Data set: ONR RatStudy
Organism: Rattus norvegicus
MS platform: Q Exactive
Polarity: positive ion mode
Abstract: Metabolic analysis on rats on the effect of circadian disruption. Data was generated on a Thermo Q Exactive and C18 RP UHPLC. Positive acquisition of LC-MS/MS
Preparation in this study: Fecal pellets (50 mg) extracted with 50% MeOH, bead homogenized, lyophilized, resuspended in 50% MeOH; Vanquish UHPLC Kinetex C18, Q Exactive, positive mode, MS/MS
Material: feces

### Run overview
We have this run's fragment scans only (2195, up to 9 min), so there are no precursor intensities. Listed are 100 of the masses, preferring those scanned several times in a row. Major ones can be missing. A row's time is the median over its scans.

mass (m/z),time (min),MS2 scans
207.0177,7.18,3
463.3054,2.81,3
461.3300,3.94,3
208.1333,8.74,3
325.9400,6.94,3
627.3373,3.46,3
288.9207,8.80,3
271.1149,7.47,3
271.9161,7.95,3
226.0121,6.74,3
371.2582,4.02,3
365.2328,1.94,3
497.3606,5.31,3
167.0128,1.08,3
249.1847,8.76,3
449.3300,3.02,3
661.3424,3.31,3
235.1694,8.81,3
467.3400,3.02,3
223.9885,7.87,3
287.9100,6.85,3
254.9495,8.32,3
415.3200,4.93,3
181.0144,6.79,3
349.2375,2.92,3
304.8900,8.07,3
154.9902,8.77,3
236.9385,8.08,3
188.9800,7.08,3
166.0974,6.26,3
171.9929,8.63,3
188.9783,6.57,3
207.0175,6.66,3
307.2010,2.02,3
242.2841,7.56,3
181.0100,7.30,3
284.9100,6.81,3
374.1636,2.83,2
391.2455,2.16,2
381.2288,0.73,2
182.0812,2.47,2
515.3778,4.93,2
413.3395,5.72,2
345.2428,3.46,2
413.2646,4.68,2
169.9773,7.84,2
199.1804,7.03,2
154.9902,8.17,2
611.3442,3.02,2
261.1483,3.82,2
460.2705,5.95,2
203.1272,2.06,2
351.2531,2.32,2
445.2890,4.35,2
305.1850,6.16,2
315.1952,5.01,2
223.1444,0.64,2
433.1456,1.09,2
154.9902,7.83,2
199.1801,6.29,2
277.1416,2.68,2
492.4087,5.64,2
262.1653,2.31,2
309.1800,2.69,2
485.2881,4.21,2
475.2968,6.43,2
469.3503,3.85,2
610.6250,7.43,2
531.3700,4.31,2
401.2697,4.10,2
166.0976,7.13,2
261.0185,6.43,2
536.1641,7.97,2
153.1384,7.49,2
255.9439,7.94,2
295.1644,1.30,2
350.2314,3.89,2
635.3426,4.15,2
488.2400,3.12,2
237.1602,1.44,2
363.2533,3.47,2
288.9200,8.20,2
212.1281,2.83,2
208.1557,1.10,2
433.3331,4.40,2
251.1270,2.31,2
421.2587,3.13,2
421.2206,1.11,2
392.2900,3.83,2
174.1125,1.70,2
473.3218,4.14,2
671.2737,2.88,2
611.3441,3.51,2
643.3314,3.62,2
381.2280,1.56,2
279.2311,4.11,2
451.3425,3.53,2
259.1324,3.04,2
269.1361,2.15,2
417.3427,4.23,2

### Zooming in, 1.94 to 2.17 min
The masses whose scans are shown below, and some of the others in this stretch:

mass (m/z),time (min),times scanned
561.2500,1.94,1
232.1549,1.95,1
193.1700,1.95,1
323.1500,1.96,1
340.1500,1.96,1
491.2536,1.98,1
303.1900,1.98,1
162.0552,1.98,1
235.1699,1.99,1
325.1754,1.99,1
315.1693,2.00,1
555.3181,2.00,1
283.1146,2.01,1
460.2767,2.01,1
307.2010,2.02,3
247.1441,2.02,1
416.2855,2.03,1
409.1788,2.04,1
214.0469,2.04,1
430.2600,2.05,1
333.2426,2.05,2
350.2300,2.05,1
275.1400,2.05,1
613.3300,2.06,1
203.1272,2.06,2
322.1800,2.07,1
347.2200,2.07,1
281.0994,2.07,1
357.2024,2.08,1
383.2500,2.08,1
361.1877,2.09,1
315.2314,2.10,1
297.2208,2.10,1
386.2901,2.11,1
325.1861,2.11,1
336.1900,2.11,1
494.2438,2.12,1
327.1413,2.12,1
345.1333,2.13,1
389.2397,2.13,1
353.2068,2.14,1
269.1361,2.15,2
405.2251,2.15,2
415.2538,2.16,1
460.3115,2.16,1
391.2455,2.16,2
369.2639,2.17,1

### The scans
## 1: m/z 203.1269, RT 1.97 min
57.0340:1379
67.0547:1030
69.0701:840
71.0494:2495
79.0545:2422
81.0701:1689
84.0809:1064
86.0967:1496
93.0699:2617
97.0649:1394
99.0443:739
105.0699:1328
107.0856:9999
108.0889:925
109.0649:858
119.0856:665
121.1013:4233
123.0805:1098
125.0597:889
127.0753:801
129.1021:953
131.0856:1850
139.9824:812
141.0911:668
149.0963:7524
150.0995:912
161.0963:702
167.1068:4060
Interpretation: Precursor loses 2 H2O to 167.1068, 3 H2O to 149.0963. Small ions: 86.0967 C5H12N+, 84.0809 C5H10N+, 81.0701 C6H9+, 69.0701 C5H9+, 67.0547 C5H7+, 57.0340 C3H5O+. No confident formula. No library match.

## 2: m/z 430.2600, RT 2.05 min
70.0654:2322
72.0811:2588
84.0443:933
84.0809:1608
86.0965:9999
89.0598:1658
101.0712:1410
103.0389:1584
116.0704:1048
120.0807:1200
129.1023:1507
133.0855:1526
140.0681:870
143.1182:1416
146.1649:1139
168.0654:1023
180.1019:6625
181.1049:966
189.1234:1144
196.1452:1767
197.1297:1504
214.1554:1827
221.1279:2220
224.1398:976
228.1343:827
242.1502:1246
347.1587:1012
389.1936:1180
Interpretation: Small ions: 146.1649 C7H20N3+, 120.0807 C8H10N+, 116.0704 C5H10NO2+, 103.0389 C4H7O3+, 101.0712 C4H9N2O+, 89.0598 C4H9O2+, 86.0965 C5H12N+, 84.0809 C5H10N+, 84.0443 C4H6NO+, 72.0811 C4H10N+, 70.0654 C4H8N+. Possible markers: 89.0598 (polyethylene glycol unit), 86.0965 (leucine or isoleucine immonium), 84.0809 (lysine or pipecolate immonium). No confident formula. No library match.

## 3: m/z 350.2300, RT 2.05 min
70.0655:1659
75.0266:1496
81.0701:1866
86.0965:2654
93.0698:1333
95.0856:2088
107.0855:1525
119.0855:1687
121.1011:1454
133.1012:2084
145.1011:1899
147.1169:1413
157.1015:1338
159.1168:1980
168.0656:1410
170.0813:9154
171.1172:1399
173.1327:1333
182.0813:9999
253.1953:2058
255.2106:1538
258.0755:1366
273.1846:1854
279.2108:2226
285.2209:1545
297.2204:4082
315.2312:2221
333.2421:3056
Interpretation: Best ion formula, uncertain: C20H32NO4+. Estimated probability 0.78.
Peaks:
70.0655: C4H8N+
81.0701: C6H9+
86.0965: C5H12N+
93.0698: C7H9+
95.0856: C7H11+
107.0855: C8H11+
119.0855: C9H11+
133.1012: C10H13+
145.1011: C11H13+
147.1169: C11H15+
157.1015: C12H13+
159.1168: C12H15+
168.0656: C8H10NO3+
170.0813: C8H12NO3+
171.1172: C13H15+
173.1327: C13H17+
182.0813: C9H12NO3+
253.1953: C19H25+
255.2106: C19H27+
273.1846: C18H25O2+

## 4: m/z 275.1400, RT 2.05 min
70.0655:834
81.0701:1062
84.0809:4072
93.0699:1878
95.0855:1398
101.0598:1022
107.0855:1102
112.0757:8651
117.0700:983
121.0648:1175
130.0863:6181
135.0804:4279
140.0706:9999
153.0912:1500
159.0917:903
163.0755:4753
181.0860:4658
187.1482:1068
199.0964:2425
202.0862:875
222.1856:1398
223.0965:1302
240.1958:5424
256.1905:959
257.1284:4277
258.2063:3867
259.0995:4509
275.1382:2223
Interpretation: Precursor loses H2O to 257.1284. Ranked ion formulas (unconfirmed): C15H19N2O3+, score 0.71. Top candidate: [M+H]+ of C15H18N2O3. Under C15H19N2O3+: fragments: 257.1284 C15H17N2O2+, 202.0862 C12H12NO2+, 187.1482 C14H19+, 181.0860 C10H13O3+, 163.0755 C10H11O2+, 159.0917 C10H11N2+, 153.0912 C9H13O2+, 140.0706 C7H10NO2+, 135.0804 C9H11O+, 130.0863 C6H12NO2+, 121.0648 C8H9O+, 117.0700 C9H9+, 112.0757 C6H10NO+, 107.0855 C8H11+, 101.0598 C5H9O2+, 95.0855 C7H11+, 93.0699 C7H9+, 84.0809 C5H10N+, 81.0701 C6H9+, 70.0655 C4H8N+. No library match.

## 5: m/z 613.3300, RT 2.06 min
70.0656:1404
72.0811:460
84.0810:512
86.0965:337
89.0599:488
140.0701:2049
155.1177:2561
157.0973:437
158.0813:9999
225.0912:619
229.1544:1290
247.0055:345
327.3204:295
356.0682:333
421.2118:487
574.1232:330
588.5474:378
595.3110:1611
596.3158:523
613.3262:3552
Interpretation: Small ions: 84.0810 C5H10N+, 70.0656 C4H8N+. No confident formula. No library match.

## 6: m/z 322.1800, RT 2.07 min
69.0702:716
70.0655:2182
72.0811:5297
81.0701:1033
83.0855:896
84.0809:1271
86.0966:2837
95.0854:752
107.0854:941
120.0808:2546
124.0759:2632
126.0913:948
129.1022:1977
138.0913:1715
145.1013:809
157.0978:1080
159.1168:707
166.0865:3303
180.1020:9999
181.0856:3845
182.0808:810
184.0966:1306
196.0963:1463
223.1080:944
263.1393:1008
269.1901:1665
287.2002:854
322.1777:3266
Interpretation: Small ions: 159.1168 C12H15+, 145.1013 C11H13+, 120.0808 C8H10N+, 107.0854 C8H11+, 95.0854 C7H11+, 86.0966 C5H12N+, 84.0809 C5H10N+, 83.0855 C6H11+, 81.0701 C6H9+, 72.0811 C4H10N+, 70.0655 C4H8N+, 69.0702 C5H9+. Possible markers: 120.0808 (phenylalanine immonium), 86.0966 (leucine or isoleucine immonium), 70.0655 (proline immonium). Ranked ion formulas (unconfirmed): C13H28N3O4S+, score 0.14. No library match.

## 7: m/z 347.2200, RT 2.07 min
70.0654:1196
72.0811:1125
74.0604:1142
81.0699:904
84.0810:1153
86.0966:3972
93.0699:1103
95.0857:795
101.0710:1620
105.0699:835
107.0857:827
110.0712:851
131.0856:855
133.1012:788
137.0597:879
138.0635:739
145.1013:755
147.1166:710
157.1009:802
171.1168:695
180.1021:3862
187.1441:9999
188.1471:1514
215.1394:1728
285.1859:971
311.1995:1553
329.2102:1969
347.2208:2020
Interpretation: Precursor loses H2O to 329.2102, 2 H2O to 311.1995. Small ions: 171.1168 C13H15+, 157.1009 C12H13+, 147.1166 C11H15+, 145.1013 C11H13+, 133.1012 C10H13+, 131.0856 C10H11+, 107.0857 C8H11+, 105.0699 C8H9+, 101.0710 C4H9N2O+, 95.0857 C7H11+, 93.0699 C7H9+, 86.0966 C5H12N+, 84.0810 C5H10N+, 81.0699 C6H9+, 74.0604 C3H8NO+, 72.0811 C4H10N+, 70.0654 C4H8N+. Possible markers: 86.0966 (leucine or isoleucine immonium). No confident formula. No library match.

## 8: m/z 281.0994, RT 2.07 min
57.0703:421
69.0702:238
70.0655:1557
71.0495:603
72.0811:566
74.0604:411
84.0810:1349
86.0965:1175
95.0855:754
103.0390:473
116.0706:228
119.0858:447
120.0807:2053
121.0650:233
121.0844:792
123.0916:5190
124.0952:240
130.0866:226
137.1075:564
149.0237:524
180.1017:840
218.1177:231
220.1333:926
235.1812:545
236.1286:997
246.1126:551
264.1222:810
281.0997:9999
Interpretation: Best ion formula, uncertain: C10H21N2O3S2+. The call may need more than this one scan. Estimated probability 0.65.
Peaks:
57.0703: C4H9+
69.0702: C5H9+
70.0655: C4H8N+
71.0495: C4H7O+
72.0811: C4H10N+
74.0604: C3H8NO+
84.0810: C5H10N+
86.0965: C5H12N+
95.0855: C7H11+
103.0390: C4H7O3+
116.0706: C5H10NO2+
119.0858: C9H11+
120.0807: C8H10N+
121.0650: C8H9O+
123.0916: C7H11N2+
130.0866: C6H12NO2+
137.1075: C8H13N2+
149.0237: C8H5O3+
180.1017: C10H14NO2+
281.0997: C10H21N2O3S2+ (precursor)
Structure candidates for C10H20N2O3S2 [M+H]+, most likely first:
H-met-met-oh, CSCCC(N)C(=O)NC(CCSC)C(=O)O: 0.40
none of these: 0.60

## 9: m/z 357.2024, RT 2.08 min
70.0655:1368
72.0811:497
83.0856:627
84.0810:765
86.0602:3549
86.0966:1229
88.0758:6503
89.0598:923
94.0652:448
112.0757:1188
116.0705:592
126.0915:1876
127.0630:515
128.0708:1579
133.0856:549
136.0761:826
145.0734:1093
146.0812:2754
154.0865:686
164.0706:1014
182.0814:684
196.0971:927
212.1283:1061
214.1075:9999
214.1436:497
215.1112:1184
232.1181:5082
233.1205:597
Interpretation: Best ion formula, uncertain: C17H29N2O6+. Another ion of the same compound would help confirm this. Estimated probability 0.58.
Peaks:
70.0655: C4H8N+
72.0811: C4H10N+
83.0856: C6H11+
84.0810: C5H10N+
86.0602: C4H8NO+
86.0966: C5H12N+
88.0758: C4H10NO+
89.0598: C4H9O2+
94.0652: C6H8N+
112.0757: C6H10NO+
116.0705: C5H10NO2+
126.0915: C7H12NO+
128.0708: C6H10NO2+
133.0856: C6H13O3+
136.0761: C8H10NO+
146.0812: C6H12NO3+
154.0865: C8H12NO2+
164.0706: C9H10NO2+
182.0814: C9H12NO3+
196.0971: C10H14NO3+
212.1283: C11H18NO3+
214.1075: C10H16NO4+
214.1436: C11H20NO3+
232.1181: C10H18NO5+

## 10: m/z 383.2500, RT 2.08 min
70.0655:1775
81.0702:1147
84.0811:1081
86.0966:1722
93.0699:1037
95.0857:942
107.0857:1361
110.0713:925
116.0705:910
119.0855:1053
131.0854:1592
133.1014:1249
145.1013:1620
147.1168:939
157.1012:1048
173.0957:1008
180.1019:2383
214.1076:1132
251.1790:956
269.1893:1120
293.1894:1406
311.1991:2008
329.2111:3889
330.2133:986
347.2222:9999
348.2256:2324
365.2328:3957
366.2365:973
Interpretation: Small ions: 157.1012 C12H13+, 147.1168 C11H15+, 145.1013 C11H13+, 133.1014 C10H13+, 131.0854 C10H11+, 119.0855 C9H11+, 116.0705 C5H10NO2+, 107.0857 C8H11+, 95.0857 C7H11+, 93.0699 C7H9+, 86.0966 C5H12N+, 84.0811 C5H10N+, 81.0702 C6H9+, 70.0655 C4H8N+. Possible markers: 86.0966 (leucine or isoleucine immonium), 70.0655 (proline immonium). No confident formula. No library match.

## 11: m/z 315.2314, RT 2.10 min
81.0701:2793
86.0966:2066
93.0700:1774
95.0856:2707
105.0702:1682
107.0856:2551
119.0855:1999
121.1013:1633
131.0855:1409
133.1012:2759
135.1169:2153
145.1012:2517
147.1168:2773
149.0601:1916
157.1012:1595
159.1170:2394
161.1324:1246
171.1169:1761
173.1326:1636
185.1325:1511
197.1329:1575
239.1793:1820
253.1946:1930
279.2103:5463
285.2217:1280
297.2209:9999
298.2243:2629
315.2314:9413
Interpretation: Precursor loses H2O to 297.2209, CH2O to 285.2217, 2 H2O to 279.2103. Small ions: 173.1326 C13H17+, 171.1169 C13H15+, 161.1324 C12H17+, 159.1170 C12H15+, 157.1012 C12H13+, 147.1168 C11H15+, 145.1012 C11H13+, 135.1169 C10H15+, 133.1012 C10H13+, 131.0855 C10H11+, 119.0855 C9H11+, 107.0856 C8H11+, 105.0702 C8H9+, 95.0856 C7H11+, 93.0700 C7H9+, 86.0966 C5H12N+, 81.0701 C6H9+. Possible markers: 86.0966 (leucine or isoleucine immonium). No confident formula. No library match.

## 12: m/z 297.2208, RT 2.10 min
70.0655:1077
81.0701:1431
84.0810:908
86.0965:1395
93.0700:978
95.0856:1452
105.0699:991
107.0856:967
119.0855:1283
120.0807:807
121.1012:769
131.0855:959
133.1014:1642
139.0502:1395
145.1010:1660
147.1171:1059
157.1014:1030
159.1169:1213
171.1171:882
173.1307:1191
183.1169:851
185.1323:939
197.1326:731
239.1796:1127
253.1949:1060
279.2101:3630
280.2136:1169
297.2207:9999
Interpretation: Precursor loses H2O to 279.2101. Small ions: 171.1171 C13H15+, 159.1169 C12H15+, 157.1014 C12H13+, 147.1171 C11H15+, 145.1010 C11H13+, 133.1014 C10H13+, 131.0855 C10H11+, 119.0855 C9H11+, 107.0856 C8H11+, 105.0699 C8H9+, 95.0856 C7H11+, 93.0700 C7H9+, 86.0965 C5H12N+, 84.0810 C5H10N+, 81.0701 C6H9+, 70.0655 C4H8N+. Possible markers: 86.0965 (leucine or isoleucine immonium), 84.0810 (lysine or pipecolate immonium), 70.0655 (proline immonium). No confident formula. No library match.

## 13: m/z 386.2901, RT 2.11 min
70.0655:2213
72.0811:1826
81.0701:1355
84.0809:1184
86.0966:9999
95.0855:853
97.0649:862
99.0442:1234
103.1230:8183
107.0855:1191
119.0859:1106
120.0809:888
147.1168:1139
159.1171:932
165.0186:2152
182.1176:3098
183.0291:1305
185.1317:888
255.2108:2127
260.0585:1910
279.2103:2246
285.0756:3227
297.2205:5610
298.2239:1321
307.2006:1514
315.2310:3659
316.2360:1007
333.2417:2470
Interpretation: Small ions: 159.1171 C12H15+, 147.1168 C11H15+, 120.0809 C8H10N+, 119.0859 C9H11+, 107.0855 C8H11+, 103.1230 C5H15N2+, 95.0855 C7H11+, 86.0966 C5H12N+, 84.0809 C5H10N+, 81.0701 C6H9+, 72.0811 C4H10N+, 70.0655 C4H8N+. Possible markers: 86.0966 (leucine or isoleucine immonium), 70.0655 (proline immonium). No confident formula. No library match.

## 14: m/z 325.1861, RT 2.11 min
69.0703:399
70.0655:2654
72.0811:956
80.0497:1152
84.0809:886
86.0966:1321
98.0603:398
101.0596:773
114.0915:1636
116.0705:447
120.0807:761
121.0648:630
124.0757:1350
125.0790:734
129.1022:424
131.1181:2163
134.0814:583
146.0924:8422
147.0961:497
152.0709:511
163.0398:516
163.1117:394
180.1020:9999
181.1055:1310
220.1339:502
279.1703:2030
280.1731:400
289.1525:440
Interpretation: Small ions: 134.0814 C5H12NO3+, 120.0807 C8H10N+, 86.0966 C5H12N+, 84.0809 C5H10N+, 80.0497 C5H6N+, 72.0811 C4H10N+, 70.0655 C4H8N+. Possible markers: 70.0655 (proline immonium). Ranked ion formulas (unconfirmed): C15H25N4O4+, score 0.14. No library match.

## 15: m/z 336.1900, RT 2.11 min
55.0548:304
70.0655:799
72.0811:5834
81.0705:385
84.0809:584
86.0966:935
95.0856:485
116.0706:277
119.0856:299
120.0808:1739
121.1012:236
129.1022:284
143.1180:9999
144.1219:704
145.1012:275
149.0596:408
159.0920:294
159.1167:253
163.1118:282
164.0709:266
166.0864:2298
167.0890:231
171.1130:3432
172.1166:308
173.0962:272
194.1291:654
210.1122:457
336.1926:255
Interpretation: Tentatively Ala-Val-Phe, CC(N)C(=O)NC(C(=O)NC(Cc1ccccc1)C(=O)O)C(C)C or a related isomer (C17H25N3O4, [M+H]+). Estimated probability 0.53. Likely class: Polypeptides.
Peaks:
70.0655: C4H8N+
72.0811: C4H10N+
84.0809: C5H10N+
86.0966: C5H12N+
95.0856: C7H11+
120.0808: C8H10N+
143.1180: C7H15N2O+
149.0596: C9H9O2+
166.0864: C9H12NO2+
171.1130: C8H15N2O2+
194.1291: C10H16N3O+
210.1122: C11H16NO3+
336.1926: C17H26N3O4+ (precursor)
Structure candidates for C17H25N3O4 [M+H]+, most likely first:
Ala-Val-Phe, CC(N)C(=O)NC(C(=O)NC(Cc1ccccc1)C(=O)O)C(C)C: 0.25
Val-Ala-Phe, CC(NC(=O)C(N)C(C)C)C(=O)NC(Cc1ccccc1)C(=O)O: 0.07
none of these: 0.68

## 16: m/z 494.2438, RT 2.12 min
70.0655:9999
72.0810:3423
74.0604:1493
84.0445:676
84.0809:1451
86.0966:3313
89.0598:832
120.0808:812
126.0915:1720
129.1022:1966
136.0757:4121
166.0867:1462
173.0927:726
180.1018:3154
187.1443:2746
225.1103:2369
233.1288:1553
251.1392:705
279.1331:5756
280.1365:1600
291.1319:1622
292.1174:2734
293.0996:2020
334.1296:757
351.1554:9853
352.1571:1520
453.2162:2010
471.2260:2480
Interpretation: Small ions: 120.0808 C8H10N+, 89.0598 C4H9O2+, 86.0966 C5H12N+, 84.0809 C5H10N+, 84.0445 C4H6NO+, 74.0604 C3H8NO+, 72.0810 C4H10N+, 70.0655 C4H8N+. Possible markers: 86.0966 (leucine or isoleucine immonium), 70.0655 (proline immonium). No confident formula. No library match.

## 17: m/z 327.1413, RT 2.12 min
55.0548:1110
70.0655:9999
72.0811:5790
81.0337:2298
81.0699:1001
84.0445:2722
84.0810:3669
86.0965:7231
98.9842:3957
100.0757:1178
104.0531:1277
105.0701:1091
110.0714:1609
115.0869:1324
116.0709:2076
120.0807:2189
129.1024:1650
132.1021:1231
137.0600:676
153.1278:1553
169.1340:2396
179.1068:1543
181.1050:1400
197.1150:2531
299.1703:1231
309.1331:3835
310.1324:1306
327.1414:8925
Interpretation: Small ions: 120.0807 C8H10N+, 116.0709 C5H10NO2+, 115.0869 C5H11N2O+, 105.0701 C8H9+, 86.0965 C5H12N+, 84.0810 C5H10N+, 84.0445 C4H6NO+, 81.0699 C6H9+, 72.0811 C4H10N+, 70.0655 C4H8N+, 55.0548 C4H7+. Possible markers: 120.0807 (phenylalanine immonium), 86.0965 (leucine or isoleucine immonium), 84.0810 (lysine or pipecolate immonium). Ranked ion formulas (unconfirmed): C12H19N6O5+, score 0.18. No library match.

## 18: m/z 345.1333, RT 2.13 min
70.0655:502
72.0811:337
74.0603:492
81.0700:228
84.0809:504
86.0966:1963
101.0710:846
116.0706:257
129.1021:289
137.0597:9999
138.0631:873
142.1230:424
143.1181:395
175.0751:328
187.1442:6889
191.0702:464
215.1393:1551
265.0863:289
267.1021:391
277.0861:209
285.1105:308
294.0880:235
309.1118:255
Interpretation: Small ions: 101.0710 C4H9N2O+, 86.0966 C5H12N+, 84.0809 C5H10N+, 70.0655 C4H8N+. Possible markers: 86.0966 (leucine or isoleucine immonium). No confident formula. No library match.

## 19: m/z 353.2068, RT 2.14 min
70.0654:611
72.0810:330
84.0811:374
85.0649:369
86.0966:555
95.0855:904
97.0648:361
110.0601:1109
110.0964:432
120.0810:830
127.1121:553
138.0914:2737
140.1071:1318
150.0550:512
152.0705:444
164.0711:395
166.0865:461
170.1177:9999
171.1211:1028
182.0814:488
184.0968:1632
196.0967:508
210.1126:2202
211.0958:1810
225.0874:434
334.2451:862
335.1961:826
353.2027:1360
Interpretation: Best ion formula, uncertain: C18H29N2O5+. Estimated probability 0.70.
Peaks:
70.0654: C4H8N+
86.0966: C5H12N+
95.0855: C7H11+
110.0601: C6H8NO+
110.0964: C7H12N+
120.0810: C8H10N+
127.1121: C8H15O+
138.0914: C8H12NO+
140.1071: C8H14NO+
150.0550: C8H8NO2+
152.0705: C8H10NO2+
166.0865: C9H12NO2+
170.1177: C9H16NO2+
182.0814: C9H12NO3+
184.0968: C9H14NO3+
196.0967: C10H14NO3+
210.1126: C11H16NO3+
211.0958: C11H15O4+
225.0874: C10H13N2O4+
335.1961: C18H27N2O4+

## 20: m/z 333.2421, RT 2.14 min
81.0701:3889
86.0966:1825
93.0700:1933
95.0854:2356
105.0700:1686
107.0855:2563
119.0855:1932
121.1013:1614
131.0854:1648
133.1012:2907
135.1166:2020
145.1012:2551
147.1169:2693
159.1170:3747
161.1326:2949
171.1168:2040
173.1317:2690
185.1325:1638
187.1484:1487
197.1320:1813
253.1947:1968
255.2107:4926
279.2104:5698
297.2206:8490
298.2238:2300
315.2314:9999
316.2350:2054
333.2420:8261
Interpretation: Precursor loses H2O to 315.2314, 2 H2O to 297.2206, 3 H2O to 279.2104. Small ions: 171.1168 C13H15+, 161.1326 C12H17+, 159.1170 C12H15+, 147.1169 C11H15+, 145.1012 C11H13+, 135.1166 C10H15+, 133.1012 C10H13+, 131.0854 C10H11+, 119.0855 C9H11+, 107.0855 C8H11+, 105.0700 C8H9+, 95.0854 C7H11+, 93.0700 C7H9+, 86.0966 C5H12N+, 81.0701 C6H9+. Possible markers: 86.0966 (leucine or isoleucine immonium). No confident formula. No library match.

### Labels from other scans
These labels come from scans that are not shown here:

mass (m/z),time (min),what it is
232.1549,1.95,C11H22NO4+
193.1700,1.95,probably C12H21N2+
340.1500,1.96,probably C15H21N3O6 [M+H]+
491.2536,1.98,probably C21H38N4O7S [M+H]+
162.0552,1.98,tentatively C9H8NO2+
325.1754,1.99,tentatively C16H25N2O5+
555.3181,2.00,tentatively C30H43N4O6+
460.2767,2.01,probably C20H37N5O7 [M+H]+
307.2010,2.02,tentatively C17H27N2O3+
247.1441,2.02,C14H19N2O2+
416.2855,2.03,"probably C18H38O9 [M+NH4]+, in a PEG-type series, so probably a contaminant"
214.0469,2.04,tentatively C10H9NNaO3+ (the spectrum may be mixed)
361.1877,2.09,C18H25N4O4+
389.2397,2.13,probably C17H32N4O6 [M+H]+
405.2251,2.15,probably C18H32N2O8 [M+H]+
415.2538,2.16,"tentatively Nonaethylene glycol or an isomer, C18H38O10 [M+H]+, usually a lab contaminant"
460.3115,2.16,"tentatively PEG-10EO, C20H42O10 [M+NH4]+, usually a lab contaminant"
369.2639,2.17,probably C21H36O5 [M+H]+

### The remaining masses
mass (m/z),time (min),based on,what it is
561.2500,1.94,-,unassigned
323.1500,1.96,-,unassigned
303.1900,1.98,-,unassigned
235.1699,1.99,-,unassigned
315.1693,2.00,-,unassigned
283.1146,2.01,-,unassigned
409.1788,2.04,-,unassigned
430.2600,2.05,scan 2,unassigned
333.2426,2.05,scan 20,unassigned
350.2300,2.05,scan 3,tentatively C20H32NO4+
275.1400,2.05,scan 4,unassigned
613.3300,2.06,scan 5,unassigned
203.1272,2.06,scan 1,unassigned
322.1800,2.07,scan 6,unassigned
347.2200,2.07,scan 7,unassigned
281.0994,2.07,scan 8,tentatively C10H21N2O3S2+
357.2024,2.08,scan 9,tentatively C17H29N2O6+
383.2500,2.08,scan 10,unassigned
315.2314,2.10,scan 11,unassigned
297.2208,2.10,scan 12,unassigned
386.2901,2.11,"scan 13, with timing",probably [M+NH4]+ of the molecule that gives 369.2639 (C21H36O5)
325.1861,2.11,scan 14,unassigned
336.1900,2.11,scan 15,"tentatively Ala-Val-Phe or an isomer, C17H25N3O4 [M+H]+"
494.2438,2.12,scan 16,unassigned
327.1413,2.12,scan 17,unassigned
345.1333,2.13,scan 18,unassigned
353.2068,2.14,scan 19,tentatively C18H29N2O5+
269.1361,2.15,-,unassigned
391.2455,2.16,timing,probably [M+Na]+ of the molecule that gives 369.2639 (C21H36O5)

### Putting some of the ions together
- At 2.17 min, 3 masses probably come from one molecule, C21H36O5: 369.2639 [M+H]+, 391.2455 [M+Na]+ and 386.2901 [M+NH4]+.